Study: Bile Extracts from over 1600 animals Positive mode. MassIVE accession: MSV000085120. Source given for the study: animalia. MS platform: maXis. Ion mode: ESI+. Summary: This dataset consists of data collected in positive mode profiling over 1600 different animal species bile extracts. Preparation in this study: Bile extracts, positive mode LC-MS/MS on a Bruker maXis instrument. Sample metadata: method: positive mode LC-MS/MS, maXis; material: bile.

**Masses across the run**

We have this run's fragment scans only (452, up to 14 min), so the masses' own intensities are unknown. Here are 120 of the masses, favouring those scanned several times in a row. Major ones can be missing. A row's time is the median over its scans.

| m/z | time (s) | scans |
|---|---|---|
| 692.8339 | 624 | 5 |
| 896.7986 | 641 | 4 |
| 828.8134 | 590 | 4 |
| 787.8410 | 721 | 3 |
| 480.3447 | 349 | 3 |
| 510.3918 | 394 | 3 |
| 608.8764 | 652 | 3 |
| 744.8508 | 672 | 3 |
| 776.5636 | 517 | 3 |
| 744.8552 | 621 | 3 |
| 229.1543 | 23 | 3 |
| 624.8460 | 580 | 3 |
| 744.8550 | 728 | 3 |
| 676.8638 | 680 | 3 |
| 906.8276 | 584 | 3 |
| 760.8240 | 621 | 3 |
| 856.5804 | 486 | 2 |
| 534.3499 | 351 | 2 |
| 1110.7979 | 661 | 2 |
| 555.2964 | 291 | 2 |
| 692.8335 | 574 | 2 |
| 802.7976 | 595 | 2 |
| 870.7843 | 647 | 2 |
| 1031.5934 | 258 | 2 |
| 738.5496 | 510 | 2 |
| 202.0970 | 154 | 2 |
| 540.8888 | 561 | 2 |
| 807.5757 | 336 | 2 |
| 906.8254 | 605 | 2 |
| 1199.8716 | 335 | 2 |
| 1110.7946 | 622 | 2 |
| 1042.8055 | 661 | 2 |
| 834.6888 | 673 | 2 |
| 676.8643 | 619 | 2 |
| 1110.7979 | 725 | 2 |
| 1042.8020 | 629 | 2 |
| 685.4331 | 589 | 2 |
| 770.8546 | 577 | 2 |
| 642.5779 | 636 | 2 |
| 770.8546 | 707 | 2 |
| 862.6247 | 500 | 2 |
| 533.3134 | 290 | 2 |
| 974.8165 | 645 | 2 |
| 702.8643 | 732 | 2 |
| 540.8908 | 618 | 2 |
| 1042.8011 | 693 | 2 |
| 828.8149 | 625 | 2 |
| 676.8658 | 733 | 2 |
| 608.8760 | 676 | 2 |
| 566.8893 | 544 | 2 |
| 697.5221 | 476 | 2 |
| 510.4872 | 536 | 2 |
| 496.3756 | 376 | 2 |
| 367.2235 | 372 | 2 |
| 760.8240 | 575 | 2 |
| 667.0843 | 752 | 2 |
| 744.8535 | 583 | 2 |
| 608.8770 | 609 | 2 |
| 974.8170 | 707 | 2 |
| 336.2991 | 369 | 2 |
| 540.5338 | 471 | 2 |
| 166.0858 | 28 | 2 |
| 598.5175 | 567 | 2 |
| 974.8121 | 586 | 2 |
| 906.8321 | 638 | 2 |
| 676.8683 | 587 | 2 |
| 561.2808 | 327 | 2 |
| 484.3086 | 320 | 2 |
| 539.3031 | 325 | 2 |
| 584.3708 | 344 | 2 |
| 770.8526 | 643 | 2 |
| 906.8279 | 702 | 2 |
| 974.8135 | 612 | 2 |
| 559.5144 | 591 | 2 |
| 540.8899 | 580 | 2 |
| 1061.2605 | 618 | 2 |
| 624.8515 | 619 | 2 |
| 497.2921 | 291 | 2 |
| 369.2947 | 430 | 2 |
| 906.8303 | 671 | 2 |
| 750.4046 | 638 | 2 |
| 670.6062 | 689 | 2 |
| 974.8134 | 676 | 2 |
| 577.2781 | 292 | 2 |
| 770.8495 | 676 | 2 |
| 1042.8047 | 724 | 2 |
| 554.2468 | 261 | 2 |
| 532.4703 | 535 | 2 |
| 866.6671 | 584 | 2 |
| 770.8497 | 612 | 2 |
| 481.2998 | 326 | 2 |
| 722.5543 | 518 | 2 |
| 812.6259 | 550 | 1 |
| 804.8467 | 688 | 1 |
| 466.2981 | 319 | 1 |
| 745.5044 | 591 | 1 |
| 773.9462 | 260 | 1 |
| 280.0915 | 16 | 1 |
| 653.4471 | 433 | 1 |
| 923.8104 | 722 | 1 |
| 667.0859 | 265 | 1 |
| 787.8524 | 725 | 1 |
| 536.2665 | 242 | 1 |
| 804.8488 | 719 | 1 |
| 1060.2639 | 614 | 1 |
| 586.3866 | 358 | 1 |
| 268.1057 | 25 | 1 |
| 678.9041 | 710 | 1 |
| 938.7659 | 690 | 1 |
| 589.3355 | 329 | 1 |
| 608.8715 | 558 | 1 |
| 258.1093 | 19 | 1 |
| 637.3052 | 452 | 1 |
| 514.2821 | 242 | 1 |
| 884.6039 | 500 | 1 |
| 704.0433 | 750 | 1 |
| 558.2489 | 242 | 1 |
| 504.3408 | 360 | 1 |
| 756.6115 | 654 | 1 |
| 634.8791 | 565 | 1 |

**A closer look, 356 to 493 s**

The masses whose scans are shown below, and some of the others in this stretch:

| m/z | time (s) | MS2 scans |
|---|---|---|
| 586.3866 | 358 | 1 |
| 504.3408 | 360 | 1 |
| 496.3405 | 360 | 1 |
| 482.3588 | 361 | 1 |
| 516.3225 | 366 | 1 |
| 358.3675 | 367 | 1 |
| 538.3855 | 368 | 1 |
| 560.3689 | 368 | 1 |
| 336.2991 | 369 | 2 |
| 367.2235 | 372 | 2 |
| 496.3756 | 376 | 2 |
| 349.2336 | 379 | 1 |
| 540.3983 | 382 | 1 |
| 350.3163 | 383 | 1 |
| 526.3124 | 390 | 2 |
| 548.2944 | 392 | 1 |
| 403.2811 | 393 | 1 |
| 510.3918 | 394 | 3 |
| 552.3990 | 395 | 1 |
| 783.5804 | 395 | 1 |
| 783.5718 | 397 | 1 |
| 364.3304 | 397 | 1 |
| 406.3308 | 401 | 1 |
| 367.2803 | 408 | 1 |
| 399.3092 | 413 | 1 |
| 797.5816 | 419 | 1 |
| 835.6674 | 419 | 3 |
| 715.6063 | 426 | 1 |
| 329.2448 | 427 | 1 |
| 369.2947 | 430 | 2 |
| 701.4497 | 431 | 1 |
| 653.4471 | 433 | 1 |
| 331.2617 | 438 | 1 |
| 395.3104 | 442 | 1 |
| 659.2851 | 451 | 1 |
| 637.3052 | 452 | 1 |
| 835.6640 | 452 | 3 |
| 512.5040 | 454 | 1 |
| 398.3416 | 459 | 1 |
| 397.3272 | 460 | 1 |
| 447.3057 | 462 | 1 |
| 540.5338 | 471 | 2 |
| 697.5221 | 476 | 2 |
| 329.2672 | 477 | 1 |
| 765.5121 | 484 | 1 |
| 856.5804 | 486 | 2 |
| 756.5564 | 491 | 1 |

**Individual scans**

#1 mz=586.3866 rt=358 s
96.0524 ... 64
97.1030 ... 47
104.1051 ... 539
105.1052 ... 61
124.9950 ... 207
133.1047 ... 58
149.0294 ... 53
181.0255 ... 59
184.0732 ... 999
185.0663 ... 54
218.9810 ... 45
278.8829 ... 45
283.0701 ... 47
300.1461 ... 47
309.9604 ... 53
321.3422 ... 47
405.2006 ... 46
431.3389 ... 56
Best ion formula, uncertain: C31H57NO7P+. (p = 0.72).
Fragment ions: m/z 405.2006 C19H34O7P+; m/z 184.0732 C5H15NO4P+; m/z 181.0255 C5H10O5P+

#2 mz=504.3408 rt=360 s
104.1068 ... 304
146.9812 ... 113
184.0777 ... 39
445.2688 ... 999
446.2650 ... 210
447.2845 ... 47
Tentatively the lipid LPC O-16:0 (C24H52NO6P, [M+Na]+). (p = 0.60).
Fragment ions: m/z 447.2845 C21H45NaO6P+ (loss of C3H7N); m/z 446.2650 C20H42NNaO6P+ (loss of C4H10); m/z 445.2688 C21H43NaO6P+ (loss of C3H9N); m/z 146.9812 C2H5NaO4P+; m/z 104.1068 C5H14NO+

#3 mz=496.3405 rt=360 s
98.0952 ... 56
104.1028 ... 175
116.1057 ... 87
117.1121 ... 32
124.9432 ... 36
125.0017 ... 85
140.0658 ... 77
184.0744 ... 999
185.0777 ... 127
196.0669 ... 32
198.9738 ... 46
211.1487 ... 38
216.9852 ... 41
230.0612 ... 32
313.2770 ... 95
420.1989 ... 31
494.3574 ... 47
Ion formula C24H51NO7P+; adduct and structure open. (p = 0.90) Likely class: Glycerophospholipids. A better scan would help confirm this.

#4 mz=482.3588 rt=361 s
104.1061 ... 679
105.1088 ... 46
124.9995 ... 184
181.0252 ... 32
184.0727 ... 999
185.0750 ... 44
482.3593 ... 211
Appears at about the same time as scan 2, and together they fit one molecule, C24H52NO6P, as [M+Na]+ there and [M+H]+ here. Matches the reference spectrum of LPC O-16:0: C24H52NO6P, ion [M+H]+. Belongs to ether lysophosphatidylcholine.
Fragment ions: m/z 482.3593 precursor; m/z 184.0727 C5H15NO4P+; m/z 181.0252 C5H10O5P+; m/z 124.9995 C2H6O4P+; m/z 104.1061 C5H14NO+

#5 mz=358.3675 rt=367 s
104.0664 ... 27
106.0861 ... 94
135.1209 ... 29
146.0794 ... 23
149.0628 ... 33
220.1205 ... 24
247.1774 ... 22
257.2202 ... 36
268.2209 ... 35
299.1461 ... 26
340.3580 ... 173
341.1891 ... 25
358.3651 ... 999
Ion formula C22H48NO2+; adduct and structure open.

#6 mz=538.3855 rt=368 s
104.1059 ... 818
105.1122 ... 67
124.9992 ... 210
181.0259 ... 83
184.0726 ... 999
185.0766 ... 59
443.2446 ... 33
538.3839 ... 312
Level 3: LPC 19:0 | C27H56NO7P | [M+H]+.
Fragment ions: m/z 538.3839 precursor; m/z 184.0726 C5H15NO4P+; m/z 181.0259 C5H10O5P+; m/z 124.9992 C2H6O4P+; m/z 104.1059 C5H14NO+

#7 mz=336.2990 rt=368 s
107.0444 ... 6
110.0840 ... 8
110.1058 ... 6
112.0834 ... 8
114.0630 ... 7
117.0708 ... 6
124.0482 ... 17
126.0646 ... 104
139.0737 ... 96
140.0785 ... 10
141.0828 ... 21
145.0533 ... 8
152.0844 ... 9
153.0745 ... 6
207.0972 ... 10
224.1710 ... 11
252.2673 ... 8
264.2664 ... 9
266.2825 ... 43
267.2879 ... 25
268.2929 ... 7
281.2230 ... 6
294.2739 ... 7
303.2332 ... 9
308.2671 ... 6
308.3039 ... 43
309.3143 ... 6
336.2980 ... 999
Best ion formula, uncertain: C20H38N3O+. A better scan would help confirm this. (p = 0.70).
Fragment ions: m/z 336.2980 precursor; m/z 308.3039 C19H38N3+ (loss of CO); m/z 308.2671 C18H34N3O+ (loss of C2H4); m/z 266.2825 C18H36N+ (loss of C2H2N2O); m/z 264.2664 C18H34N+ (loss of C2H4N2O); m/z 252.2673 C17H34N+ (loss of C3H4N2O); m/z 139.0737 C6H9N3O+•

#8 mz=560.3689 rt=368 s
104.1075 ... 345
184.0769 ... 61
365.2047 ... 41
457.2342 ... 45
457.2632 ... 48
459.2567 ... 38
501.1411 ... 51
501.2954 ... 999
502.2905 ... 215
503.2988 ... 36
Comes out with scan 6, and the two masses fit one molecule, C27H56NO7P, as [M+H]+ there and [M+Na]+ here. Tentatively the lipid LPC 19:0 (C27H56NO7P, [M+Na]+). (p = 0.54).
Fragment ions: m/z 502.2905 C23H46NNaO7P+ (loss of C4H10); m/z 501.2954 C24H47NaO7P+ (loss of C3H9N); m/z 365.2047 C15H35NaO6P+; m/z 104.1075 C5H14NO+

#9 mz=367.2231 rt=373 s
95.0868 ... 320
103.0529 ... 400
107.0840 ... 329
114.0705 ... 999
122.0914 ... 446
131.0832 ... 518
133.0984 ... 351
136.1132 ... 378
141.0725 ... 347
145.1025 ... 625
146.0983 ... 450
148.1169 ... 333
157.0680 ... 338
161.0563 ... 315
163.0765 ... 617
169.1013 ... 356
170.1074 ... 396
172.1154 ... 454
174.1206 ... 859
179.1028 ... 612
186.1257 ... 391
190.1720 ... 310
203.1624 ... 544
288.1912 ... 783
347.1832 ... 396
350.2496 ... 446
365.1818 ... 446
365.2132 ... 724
Best ion formula, uncertain: C22H32NaO3+.

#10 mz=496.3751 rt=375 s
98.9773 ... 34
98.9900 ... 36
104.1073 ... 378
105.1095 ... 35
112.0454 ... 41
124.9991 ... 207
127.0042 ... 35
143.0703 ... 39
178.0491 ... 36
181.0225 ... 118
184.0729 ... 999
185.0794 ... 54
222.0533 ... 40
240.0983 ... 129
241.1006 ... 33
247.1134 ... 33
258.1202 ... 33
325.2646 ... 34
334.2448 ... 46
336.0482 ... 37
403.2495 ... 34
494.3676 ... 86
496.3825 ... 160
Probably LPC O-17:0, C25H54NO6P, as [M+H]+. (p = 0.73).
Fragment ions: m/z 240.0983 C8H19NO5P+; m/z 184.0729 C5H15NO4P+; m/z 124.9991 C2H6O4P+; m/z 104.1073 C5H14NO+

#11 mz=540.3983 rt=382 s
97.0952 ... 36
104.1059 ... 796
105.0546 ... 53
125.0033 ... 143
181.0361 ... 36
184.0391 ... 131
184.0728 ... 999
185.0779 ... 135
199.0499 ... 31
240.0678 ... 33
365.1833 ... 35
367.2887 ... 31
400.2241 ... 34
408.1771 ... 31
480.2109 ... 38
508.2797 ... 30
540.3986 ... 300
C27H59NO7P+; most likely C27H58NO7P as [M+H]+. No structure assigned. (p = 0.93). Likely class: Glycerophospholipids.
Fragment ions: m/z 540.3986 precursor; m/z 184.0728 C5H15NO4P+; m/z 105.0546 C4H9O3+; m/z 104.1059 C5H14NO+
Chance of each structure for C27H58NO7P [M+H]+: CCCCCCCCCCCCCCCCC(COCC(O)COP(=O)([O-])OCC[N+](C)(C)C)OC (in silico), p=0.12; CCCCCCCCCCCCCCCCCC(O)COCC(O)COP(=O)([O-])OCC[N+](C)(C)C (in silico), p=0.04; none of these, p=0.84

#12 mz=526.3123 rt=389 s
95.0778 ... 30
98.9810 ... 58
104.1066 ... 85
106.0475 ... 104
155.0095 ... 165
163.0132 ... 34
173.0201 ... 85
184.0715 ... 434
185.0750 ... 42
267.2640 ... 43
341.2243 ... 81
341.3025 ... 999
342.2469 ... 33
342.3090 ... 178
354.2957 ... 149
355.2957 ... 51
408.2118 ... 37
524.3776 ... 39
Ion formula C24H49NO9P+; adduct and structure open. (p = 1.00). Likely class: Glycerophospholipids.
Fragment ions: m/z 341.3025 C21H41O3+; m/z 173.0201 C3H10O6P+; m/z 155.0095 C3H8O5P+; m/z 104.1066 C5H14NO+

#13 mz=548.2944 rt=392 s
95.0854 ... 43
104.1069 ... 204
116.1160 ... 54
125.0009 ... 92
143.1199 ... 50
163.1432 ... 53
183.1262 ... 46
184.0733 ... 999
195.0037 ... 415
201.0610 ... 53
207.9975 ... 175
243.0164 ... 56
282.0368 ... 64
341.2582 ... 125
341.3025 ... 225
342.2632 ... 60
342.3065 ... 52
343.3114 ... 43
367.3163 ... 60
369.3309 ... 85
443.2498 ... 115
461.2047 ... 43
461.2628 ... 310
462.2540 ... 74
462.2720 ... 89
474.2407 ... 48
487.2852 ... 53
Best ion formula, uncertain: C24H48NNaO9P+. (p = 0.58).
Fragment ions: m/z 367.3163 C21H44NaO3+; m/z 341.3025 C21H41O3+; m/z 207.9975 C3H8NNaO6P+; m/z 104.1069 C5H14NO+; m/z 95.0854 C7H11+

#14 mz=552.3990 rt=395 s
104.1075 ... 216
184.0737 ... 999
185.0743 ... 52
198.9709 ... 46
Probably LPC 20:0 or its isomer PC O-20:0, C28H58NO7P, as [M+H]+. A better scan would help confirm this. (p = 0.77).
Fragment ions: m/z 184.0737 C5H15NO4P+; m/z 104.1075 C5H14NO+

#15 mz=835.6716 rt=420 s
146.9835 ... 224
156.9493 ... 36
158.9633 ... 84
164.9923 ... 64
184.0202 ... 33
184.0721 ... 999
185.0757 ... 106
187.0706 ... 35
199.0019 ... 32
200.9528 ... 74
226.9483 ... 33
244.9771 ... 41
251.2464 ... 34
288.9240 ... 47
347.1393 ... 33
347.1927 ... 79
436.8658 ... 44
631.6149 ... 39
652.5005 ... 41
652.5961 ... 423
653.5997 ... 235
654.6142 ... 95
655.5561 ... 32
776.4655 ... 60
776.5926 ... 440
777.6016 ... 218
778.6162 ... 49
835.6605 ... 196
Ion formula C47H93N2NaO6P+; adduct and structure open. (p = 0.95). Likely class: Sphingolipids.
Fragment ions: m/z 835.6605 precursor; m/z 776.5926 C44H84NNaO6P+ (loss of C3H9N); m/z 652.5005 C36H72NNaO5P+; m/z 146.9835 C4H4O4P+

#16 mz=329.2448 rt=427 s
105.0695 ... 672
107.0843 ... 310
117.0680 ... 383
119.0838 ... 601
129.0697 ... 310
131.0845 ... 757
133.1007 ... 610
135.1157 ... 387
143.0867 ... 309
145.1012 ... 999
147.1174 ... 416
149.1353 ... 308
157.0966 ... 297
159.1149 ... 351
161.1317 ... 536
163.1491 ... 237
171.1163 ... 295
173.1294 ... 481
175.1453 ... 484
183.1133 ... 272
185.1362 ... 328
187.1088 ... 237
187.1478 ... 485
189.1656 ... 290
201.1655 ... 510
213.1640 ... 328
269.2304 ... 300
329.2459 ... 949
Ion formula C22H33O2+; adduct and structure open.

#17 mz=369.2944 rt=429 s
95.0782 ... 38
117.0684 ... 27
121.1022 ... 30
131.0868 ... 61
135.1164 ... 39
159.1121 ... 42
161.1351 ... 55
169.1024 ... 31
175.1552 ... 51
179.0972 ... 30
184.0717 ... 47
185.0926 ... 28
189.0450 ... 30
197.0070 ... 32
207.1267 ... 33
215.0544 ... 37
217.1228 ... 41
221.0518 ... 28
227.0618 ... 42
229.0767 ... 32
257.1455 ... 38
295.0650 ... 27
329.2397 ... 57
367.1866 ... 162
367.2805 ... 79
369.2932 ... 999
Likely siloxane background ion. A better scan would help confirm this. (p = 0.83)

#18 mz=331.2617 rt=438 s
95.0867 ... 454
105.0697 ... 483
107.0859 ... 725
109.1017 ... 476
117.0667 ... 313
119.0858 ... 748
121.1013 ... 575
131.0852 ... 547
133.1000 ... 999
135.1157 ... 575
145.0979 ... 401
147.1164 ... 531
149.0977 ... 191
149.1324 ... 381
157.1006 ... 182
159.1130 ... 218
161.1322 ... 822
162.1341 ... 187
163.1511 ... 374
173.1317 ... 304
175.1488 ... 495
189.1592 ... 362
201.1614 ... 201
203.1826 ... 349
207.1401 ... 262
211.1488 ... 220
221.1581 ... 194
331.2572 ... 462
Ion formula C22H35O2+; adduct and structure open. (p = 1.00).
Fragment ions: m/z 175.1488 C13H19+; m/z 173.1317 C13H17+; m/z 161.1322 C12H17+; m/z 157.1006 C12H13+; m/z 149.1324 C11H17+; m/z 147.1164 C11H15+; m/z 135.1157 C10H15+; m/z 133.1000 C10H13+; m/z 131.0852 C10H11+; m/z 121.1013 C9H13+; m/z 119.0858 C9H11+; m/z 109.1017 C8H13+; m/z 107.0859 C8H11+; m/z 105.0697 C8H9+

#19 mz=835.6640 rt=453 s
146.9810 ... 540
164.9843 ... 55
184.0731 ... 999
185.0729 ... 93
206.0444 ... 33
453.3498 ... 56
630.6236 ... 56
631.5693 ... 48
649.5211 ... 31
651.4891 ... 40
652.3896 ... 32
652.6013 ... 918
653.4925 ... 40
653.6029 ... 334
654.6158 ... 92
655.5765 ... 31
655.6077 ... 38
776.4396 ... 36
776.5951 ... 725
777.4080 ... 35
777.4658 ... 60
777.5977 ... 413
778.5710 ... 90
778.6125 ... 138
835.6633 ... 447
Ion formula C47H93N2NaO6P+; adduct and structure open. (p = 1.00). Likely class: Sphingolipids.
Fragment ions: m/z 835.6633 precursor; m/z 776.5951 C44H84NNaO6P+ (loss of C3H9N); m/z 146.9810 C2H5NaO4P+

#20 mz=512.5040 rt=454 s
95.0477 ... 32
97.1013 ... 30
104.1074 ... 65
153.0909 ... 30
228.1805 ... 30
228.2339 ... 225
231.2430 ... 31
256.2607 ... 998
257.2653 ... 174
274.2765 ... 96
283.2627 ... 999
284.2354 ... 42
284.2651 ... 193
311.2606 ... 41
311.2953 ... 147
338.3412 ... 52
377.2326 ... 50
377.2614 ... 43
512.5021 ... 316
Ion formula C32H66NO3+; adduct and structure open. A better scan would help confirm this.

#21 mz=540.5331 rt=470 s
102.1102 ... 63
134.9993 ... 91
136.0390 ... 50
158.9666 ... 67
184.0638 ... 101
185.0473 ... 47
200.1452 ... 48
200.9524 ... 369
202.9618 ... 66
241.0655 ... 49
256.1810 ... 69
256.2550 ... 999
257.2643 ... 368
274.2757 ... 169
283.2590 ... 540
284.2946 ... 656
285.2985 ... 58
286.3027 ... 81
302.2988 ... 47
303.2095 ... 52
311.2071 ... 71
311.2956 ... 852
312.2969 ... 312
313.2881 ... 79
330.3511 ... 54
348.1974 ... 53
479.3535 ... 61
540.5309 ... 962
Best ion formula, uncertain: C34H70NO3+. Much of the strong signal is not assigned to this ion.

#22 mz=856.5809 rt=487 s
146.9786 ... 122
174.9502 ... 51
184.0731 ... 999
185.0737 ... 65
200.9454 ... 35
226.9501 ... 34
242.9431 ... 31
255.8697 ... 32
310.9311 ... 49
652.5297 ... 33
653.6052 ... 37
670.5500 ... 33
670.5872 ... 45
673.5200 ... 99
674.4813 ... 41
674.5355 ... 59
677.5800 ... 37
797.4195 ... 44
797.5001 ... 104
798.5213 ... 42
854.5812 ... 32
Best ion formula, uncertain: C50H83NO8P+. (p = 0.76). Likely class: Glycerophospholipids.
Fragment ions: m/z 184.0731 C5H15NO4P+

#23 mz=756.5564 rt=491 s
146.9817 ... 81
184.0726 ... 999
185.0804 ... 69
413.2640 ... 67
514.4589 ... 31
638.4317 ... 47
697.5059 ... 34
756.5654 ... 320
C42H79NO8P+; most likely C42H78NO8P as [M+H]+. No structure assigned. (p = 0.93). Likely class: Glycerophospholipids.
Fragment ions: m/z 413.2640 C19H42O7P+; m/z 185.0804 C9H13O4+; m/z 184.0726 C5H15NO4P+

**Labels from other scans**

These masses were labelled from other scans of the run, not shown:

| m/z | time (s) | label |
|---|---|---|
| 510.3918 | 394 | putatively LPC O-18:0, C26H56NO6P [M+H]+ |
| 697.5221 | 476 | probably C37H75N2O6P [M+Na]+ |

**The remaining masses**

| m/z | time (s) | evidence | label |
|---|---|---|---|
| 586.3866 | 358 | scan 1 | tentatively C31H57NO7P+ |
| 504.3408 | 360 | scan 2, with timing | probably [M+Na]+ of the molecule that gives 482.3588 (putatively LPC O-16:0) |
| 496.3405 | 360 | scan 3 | probably C24H51NO7P+ |
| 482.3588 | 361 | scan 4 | putatively LPC O-16:0, C24H52NO6P [M+H]+ |
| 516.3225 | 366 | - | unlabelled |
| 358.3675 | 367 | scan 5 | probably C22H48NO2+ |
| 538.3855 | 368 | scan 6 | LPC 19:0, C27H56NO7P [M+H]+ |
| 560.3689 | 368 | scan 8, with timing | probably [M+Na]+ of the molecule that gives 538.3855 (LPC 19:0) |
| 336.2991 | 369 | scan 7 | tentatively C20H38N3O+ |
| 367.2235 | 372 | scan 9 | tentatively C22H32NaO3+ |
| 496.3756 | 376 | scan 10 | likely LPC O-17:0, C25H54NO6P [M+H]+ |
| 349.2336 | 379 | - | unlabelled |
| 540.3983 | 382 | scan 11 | probably C27H58NO7P [M+H]+ |
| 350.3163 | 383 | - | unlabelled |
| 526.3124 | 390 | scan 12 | C24H49NO9P+ |
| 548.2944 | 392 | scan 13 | tentatively C24H48NNaO9P+ |
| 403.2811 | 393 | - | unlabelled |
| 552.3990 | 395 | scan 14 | likely LPC 20:0 or its isomer PC O-20:0, C28H58NO7P [M+H]+, often an added standard |
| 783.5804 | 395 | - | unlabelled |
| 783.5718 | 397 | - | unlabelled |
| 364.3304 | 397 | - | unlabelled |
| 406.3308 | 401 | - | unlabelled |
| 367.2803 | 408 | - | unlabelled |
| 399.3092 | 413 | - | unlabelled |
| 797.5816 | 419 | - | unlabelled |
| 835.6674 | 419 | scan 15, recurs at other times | C47H93N2NaO6P+ (perhaps background, or a peak's tail) |
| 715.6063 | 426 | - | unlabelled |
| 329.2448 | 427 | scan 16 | probably C22H33O2+ |
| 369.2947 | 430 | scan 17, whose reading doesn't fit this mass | unlabelled |
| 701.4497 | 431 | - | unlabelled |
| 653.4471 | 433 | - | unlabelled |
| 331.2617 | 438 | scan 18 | C22H35O2+ |
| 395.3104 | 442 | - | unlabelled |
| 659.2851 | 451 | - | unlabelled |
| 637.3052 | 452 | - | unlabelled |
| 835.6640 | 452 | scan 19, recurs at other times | C47H93N2NaO6P+ (perhaps background, or a peak's tail) |
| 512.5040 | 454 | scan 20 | probably C32H66NO3+ |
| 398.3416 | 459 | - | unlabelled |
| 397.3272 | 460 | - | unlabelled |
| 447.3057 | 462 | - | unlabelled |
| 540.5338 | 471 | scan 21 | tentatively C34H70NO3+ (the spectrum may be mixed) |
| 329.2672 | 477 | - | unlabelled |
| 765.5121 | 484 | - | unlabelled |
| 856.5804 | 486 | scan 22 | tentatively C50H83NO8P+ |
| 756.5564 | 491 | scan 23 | probably C42H78NO8P [M+H]+ |

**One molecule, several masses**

- At 361 s, 2 masses probably come from one molecule, putatively LPC O-16:0 (C24H52NO6P): 482.3588 [M+H]+ and 504.3408 [M+Na]+.
- At 368 s, 2 masses probably come from one molecule, LPC 19:0 (C27H56NO7P): 538.3855 [M+H]+ and 560.3689 [M+Na]+.